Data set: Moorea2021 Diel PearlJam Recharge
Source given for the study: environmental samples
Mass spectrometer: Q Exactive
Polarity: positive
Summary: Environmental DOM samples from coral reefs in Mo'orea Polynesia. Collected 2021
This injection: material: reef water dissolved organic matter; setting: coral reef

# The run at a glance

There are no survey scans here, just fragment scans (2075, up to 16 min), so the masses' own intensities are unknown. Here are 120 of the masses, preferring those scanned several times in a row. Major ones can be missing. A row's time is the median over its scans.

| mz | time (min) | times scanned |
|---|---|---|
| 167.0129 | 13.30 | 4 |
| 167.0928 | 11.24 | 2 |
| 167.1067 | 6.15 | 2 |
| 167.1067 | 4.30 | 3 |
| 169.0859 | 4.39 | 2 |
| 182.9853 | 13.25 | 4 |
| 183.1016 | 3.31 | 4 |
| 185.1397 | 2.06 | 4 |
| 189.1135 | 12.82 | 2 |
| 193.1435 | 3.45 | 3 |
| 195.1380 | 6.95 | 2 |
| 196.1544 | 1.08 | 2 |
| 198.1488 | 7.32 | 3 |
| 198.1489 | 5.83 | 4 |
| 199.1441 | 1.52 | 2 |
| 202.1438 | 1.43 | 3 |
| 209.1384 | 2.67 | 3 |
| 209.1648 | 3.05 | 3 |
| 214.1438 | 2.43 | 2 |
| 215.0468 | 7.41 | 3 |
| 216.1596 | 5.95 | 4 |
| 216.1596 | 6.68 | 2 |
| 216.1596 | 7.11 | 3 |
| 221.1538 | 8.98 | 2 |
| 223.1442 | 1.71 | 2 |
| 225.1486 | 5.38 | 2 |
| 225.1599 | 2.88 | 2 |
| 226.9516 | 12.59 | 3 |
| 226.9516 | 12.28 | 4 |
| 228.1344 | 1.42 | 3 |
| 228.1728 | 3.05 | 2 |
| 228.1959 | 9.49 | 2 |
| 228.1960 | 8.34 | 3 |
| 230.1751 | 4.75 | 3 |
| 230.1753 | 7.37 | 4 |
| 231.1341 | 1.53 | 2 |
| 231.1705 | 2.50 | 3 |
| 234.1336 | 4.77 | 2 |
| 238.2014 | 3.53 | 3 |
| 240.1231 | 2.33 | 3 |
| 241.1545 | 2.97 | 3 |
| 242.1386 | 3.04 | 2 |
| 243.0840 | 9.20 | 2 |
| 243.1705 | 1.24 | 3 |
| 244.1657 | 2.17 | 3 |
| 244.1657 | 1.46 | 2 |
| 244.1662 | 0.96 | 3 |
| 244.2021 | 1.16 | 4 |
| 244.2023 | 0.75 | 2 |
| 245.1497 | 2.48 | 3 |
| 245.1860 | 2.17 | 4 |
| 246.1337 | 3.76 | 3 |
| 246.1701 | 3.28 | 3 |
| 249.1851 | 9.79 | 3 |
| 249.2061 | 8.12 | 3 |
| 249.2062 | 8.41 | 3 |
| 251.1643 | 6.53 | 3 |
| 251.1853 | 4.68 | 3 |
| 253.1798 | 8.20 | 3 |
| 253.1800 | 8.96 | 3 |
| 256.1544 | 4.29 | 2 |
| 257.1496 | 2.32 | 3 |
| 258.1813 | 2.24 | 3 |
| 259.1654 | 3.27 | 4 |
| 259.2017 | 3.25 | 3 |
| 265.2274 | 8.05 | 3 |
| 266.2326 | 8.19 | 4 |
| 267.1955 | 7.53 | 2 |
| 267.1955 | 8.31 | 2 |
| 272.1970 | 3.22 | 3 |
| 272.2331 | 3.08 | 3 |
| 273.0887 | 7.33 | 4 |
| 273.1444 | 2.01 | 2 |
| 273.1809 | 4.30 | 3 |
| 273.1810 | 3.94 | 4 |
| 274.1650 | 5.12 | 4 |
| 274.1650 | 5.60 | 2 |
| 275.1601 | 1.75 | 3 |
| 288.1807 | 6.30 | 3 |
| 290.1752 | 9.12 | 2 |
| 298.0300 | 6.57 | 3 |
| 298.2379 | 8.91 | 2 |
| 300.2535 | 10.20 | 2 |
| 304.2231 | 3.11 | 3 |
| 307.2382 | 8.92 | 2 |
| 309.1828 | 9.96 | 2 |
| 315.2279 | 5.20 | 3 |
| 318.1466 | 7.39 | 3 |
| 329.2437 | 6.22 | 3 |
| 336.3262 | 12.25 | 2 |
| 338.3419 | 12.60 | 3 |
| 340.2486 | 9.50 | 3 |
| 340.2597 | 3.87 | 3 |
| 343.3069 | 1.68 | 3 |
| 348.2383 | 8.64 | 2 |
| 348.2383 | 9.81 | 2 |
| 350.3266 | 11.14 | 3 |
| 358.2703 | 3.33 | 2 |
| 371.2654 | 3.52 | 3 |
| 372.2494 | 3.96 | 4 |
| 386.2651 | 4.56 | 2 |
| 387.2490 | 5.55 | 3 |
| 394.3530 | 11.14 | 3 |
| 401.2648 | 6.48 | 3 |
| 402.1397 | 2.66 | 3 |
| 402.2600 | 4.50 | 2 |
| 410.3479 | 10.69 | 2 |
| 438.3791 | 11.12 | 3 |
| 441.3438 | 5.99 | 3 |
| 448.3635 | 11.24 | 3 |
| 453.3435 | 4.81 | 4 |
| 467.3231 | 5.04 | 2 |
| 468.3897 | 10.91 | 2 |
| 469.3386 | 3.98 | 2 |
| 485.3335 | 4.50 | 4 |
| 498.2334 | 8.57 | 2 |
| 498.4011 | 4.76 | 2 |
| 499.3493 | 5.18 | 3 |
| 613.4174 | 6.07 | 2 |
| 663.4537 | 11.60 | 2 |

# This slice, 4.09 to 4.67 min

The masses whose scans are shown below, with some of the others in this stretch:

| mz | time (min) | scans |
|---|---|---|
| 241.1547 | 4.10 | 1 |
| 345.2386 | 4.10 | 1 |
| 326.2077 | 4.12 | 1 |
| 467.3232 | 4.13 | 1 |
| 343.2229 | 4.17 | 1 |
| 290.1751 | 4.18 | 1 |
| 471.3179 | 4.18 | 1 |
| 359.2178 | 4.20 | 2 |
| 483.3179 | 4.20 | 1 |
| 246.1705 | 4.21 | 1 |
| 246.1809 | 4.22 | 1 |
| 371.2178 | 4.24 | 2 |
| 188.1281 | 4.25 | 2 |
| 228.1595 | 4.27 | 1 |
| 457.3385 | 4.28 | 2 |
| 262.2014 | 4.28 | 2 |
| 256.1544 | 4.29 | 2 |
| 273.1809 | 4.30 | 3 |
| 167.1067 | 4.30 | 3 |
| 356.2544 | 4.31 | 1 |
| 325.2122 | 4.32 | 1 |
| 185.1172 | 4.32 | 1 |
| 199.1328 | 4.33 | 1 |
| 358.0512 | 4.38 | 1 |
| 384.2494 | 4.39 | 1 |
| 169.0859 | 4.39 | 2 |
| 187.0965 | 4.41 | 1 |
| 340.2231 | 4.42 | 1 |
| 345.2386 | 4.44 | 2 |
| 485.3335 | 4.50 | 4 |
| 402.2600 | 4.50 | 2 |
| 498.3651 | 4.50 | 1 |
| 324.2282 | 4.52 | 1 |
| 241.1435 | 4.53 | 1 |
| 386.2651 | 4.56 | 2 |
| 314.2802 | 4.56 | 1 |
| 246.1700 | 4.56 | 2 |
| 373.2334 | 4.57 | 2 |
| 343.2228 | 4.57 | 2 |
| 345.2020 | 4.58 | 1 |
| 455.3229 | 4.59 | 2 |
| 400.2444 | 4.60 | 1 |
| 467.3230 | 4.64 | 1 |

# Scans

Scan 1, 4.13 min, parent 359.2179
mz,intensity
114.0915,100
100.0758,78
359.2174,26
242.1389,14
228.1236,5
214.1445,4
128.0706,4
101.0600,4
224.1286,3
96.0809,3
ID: Assigned product ions: 242.1389 C12H20NO4+, 114.0915 C6H12NO+, 100.0758 C5H10NO+. C17H31N2O6+; most likely C17H30N2O6 as [M+H]+. No structure assigned. Estimated probability 0.97. Likely class: Carboxylic acids and derivatives.
Chance of each structure for C17H30N2O6 [M+H]+: 0.15 O=C(O)CCCCCNC(=O)CCCCC(=O)NCCCCC(=O)O (in silico); 0.85 other

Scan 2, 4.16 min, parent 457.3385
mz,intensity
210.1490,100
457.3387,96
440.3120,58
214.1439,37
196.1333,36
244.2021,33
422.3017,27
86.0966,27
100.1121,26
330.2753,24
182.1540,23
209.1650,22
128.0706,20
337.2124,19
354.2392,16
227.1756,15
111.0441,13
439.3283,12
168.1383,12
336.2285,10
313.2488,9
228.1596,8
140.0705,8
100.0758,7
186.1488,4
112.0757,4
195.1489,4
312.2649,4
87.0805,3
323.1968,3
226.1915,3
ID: Fragment formulas: 440.3120 C23H42N3O5+, 214.1439 C11H20NO3+, 210.1490 C12H20NO2+, 196.1333 C11H18NO2+. C23H45N4O5+; most likely C23H44N4O5 as [M+H]+. No structure assigned. Estimated probability 0.87.

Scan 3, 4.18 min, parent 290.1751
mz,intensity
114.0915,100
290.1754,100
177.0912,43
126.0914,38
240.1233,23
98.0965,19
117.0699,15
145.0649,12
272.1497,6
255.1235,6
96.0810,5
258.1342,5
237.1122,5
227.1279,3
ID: Fragments: 177.0912 C11H13O2+, 126.0914 C7H12NO+, 114.0915 C6H12NO+. The ion is C17H24NO3+. Estimated probability 0.99.

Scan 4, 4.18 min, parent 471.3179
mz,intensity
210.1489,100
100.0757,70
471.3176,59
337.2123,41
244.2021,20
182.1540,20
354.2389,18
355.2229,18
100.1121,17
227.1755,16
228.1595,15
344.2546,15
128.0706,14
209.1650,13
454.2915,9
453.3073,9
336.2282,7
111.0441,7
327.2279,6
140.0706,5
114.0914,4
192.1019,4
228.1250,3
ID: C23H43N4O6+; most likely C23H42N4O6 as [M+H]+. No structure assigned. Estimated probability 0.87.

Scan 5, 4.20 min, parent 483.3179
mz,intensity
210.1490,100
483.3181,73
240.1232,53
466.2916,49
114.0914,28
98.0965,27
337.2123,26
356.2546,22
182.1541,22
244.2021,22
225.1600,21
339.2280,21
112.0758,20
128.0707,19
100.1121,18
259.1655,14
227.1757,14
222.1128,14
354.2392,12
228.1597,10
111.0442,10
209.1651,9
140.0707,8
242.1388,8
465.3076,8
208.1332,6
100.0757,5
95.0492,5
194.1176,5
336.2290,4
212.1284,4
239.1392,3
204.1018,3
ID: Peaks explained: 466.2916 C24H40N3O6+, 337.2123 C18H29N2O4+, 240.1232 C12H18NO4+, 210.1490 C12H20NO2+, 114.0914 C6H12NO+, 98.0965 C6H12N+. C24H43N4O6+; most likely C24H42N4O6 as [M+H]+. No structure assigned. Estimated probability 0.74.

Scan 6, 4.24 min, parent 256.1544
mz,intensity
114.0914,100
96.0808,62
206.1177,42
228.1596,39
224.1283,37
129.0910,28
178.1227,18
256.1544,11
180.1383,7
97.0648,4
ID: Fragments: 228.1596 C12H22NO3+, 224.1283 C12H18NO3+, 206.1177 C12H16NO2+, 129.0910 C7H13O2+, 114.0914 C6H12NO+, 96.0808 C6H10N+. The ion is C13H22NO4+. Estimated probability 1.00.

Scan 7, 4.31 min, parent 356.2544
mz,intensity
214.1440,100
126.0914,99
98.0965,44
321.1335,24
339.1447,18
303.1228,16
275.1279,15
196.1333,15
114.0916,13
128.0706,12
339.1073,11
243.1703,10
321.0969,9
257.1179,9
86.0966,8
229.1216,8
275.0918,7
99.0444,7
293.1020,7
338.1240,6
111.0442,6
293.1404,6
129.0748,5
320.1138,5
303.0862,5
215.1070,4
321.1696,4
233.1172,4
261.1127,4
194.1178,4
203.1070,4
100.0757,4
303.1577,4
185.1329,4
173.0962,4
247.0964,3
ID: Assigned ions: 214.1440 C11H20NO3+, 196.1333 C11H18NO2+, 128.0706 C6H10NO2+, 126.0914 C7H12NO+, 114.0916 C6H12NO+, 98.0965 C6H12N+. Ion formula probably C18H34N3O4+. Estimated probability 0.84.

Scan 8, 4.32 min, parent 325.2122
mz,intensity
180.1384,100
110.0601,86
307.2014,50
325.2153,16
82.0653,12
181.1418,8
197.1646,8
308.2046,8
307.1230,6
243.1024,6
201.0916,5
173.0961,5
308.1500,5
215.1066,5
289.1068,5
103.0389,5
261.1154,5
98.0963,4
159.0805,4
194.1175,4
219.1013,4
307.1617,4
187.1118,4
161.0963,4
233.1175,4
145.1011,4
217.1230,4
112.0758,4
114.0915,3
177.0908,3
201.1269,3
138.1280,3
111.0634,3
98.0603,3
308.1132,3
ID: Assigned product ions: 307.2014 C17H27N2O3+, 180.1384 C11H18NO+, 110.0601 C6H8NO+, 82.0653 C5H8N+. The ion is C17H29N2O4+. Estimated probability 0.99.

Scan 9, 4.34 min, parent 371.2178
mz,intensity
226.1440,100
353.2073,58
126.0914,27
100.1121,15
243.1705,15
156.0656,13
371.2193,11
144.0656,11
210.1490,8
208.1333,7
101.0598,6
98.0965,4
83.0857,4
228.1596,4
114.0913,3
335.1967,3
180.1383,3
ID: C18H31N2O6+; most likely C18H30N2O6 as [M+H]+. No structure assigned. Estimated probability 0.86.

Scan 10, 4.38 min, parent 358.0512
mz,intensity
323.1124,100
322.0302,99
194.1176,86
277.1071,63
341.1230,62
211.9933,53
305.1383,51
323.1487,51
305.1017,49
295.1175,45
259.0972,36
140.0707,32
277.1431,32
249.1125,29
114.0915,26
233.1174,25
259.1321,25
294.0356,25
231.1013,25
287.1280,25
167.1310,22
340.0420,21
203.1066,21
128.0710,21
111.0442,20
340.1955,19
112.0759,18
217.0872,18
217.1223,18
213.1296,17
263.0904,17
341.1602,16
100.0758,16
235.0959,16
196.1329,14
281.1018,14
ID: Likely metal adduct ion. Estimated probability 0.55.

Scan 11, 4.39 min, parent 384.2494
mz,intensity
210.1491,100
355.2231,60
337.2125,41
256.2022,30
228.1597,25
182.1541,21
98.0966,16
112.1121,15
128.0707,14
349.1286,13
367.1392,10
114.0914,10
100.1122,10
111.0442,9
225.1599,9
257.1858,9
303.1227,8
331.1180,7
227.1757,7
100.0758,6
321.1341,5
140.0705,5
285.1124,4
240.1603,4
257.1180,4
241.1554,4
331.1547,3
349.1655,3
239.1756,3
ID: Fragment formulas: 355.2231 C18H31N2O5+, 337.2125 C18H29N2O4+, 256.2022 C13H26N3O2+, 228.1597 C12H22NO3+, 210.1491 C12H20NO2+, 182.1541 C11H20NO+. Ion formula probably C19H34N3O5+. Estimated probability 0.67.

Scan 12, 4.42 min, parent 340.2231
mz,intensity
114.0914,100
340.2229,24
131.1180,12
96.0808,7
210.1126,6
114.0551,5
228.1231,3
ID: Assigned product ions: 131.1180 C6H15N2O+, 114.0914 C6H12NO+, 96.0808 C6H10N+. C17H30N3O4+; most likely C17H29N3O4 as [M+H]+. No structure assigned. Estimated probability 0.87.

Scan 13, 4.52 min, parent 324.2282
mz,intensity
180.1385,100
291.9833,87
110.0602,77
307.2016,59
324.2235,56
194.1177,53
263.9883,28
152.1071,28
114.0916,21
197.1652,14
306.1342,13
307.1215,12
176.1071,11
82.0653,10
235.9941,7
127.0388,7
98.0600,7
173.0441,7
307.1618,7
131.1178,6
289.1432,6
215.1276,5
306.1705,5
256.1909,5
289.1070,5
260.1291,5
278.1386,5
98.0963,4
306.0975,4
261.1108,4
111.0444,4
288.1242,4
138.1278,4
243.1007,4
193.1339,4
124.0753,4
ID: Neutral losses: NH3 to 307.2016. Small ions: 152.1071 C9H14NO+, 127.0388 C6H7O3+, 114.0916 C6H12NO+, 110.0602 C6H8NO+, 82.0653 C5H8N+. Formula: undetermined. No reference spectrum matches.

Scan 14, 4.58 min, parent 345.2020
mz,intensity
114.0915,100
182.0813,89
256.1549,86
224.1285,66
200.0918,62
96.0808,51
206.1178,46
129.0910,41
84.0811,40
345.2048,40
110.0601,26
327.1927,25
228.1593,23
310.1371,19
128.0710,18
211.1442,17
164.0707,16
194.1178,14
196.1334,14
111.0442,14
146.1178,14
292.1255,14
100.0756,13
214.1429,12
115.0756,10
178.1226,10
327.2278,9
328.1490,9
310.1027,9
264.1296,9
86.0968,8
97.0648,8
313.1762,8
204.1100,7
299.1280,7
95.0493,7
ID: Fragments: 182.0813 C9H12NO3+, 114.0915 C6H12NO+. C16H29N2O6+; most likely C16H28N2O6 as [M+H]+. No structure assigned. Estimated probability 0.86.

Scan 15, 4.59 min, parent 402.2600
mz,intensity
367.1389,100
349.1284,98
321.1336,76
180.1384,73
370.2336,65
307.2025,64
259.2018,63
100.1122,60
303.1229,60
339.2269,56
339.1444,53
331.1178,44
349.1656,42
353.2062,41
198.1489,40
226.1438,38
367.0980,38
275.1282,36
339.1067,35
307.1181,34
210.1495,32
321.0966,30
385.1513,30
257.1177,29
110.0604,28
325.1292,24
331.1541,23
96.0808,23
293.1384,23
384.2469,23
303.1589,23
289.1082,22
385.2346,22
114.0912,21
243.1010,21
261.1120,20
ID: Neutral losses: NH3 to 385.2346, CH4O to 370.2336. The ion is C19H36N3O6+. This scan alone may not settle the call. Some main peaks are unassigned, so the spectrum may be mixed.

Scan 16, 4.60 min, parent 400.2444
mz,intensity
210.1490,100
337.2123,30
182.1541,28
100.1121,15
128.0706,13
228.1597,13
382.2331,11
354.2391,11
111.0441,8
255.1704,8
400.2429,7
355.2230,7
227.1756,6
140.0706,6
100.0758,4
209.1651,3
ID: Peaks explained: 337.2123 C18H29N2O4+, 228.1597 C12H22NO3+, 210.1490 C12H20NO2+, 182.1541 C11H20NO+, 128.0706 C6H10NO2+, 100.1121 C6H14N+. C19H34N3O6+; most likely C19H33N3O6 as [M+H]+. No structure assigned. Estimated probability 0.80.

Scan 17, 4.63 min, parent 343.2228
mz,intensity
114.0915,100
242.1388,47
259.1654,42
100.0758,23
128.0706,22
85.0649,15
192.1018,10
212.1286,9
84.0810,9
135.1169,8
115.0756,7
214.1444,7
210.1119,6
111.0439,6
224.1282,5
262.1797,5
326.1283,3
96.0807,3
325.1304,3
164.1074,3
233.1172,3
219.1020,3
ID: Assigned product ions: 259.1654 C12H23N2O4+, 242.1388 C12H20NO4+, 128.0706 C6H10NO2+, 114.0915 C6H12NO+, 100.0758 C5H10NO+, 85.0649 C5H9O+. C17H31N2O5+; most likely C17H30N2O5 as [M+H]+. No structure assigned. Estimated probability 0.86.

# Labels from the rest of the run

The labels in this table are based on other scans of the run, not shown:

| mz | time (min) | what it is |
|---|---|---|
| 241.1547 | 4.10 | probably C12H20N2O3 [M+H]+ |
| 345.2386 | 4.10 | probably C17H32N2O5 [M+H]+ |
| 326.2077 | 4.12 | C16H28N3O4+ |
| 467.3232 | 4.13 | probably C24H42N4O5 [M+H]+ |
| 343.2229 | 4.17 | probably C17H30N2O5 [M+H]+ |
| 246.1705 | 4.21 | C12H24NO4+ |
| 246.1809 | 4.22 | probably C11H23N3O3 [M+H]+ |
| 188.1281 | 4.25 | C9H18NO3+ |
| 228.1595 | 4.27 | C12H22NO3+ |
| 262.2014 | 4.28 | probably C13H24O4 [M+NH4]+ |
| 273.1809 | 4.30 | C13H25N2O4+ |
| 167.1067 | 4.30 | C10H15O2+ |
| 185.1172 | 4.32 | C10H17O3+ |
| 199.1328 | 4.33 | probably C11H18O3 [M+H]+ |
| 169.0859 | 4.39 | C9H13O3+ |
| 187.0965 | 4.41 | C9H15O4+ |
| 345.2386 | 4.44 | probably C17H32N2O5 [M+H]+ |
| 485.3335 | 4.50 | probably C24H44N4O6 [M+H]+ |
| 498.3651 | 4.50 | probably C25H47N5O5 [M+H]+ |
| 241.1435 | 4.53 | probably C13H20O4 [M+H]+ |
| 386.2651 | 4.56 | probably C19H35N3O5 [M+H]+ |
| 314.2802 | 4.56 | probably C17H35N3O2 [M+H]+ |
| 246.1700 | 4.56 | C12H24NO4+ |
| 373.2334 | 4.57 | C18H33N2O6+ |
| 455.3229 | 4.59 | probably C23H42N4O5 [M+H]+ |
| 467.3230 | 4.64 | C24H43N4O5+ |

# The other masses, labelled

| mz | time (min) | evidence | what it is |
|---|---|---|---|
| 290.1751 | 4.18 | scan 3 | C17H24NO3+ |
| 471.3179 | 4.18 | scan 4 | probably C23H42N4O6 [M+H]+ |
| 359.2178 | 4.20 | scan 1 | probably C17H30N2O6 [M+H]+ |
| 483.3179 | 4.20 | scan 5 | probably C24H42N4O6 [M+H]+ |
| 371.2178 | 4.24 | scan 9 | probably C18H30N2O6 [M+H]+ |
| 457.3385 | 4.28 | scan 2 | probably C23H44N4O5 [M+H]+ |
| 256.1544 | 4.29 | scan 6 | C13H22NO4+ |
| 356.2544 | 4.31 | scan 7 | tentatively C18H34N3O4+ |
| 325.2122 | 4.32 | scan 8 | C17H29N2O4+ |
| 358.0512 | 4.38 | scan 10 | probably a metal adduct ion |
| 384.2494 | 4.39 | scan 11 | tentatively C19H34N3O5+ |
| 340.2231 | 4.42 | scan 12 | probably C17H29N3O4 [M+H]+ |
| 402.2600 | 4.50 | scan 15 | probably C19H36N3O6+ (the spectrum may be mixed) |
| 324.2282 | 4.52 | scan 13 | not assigned |
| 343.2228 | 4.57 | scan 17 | probably C17H30N2O5 [M+H]+ |
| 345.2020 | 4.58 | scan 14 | probably C16H28N2O6 [M+H]+ |
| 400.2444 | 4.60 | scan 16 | probably C19H33N3O6 [M+H]+ |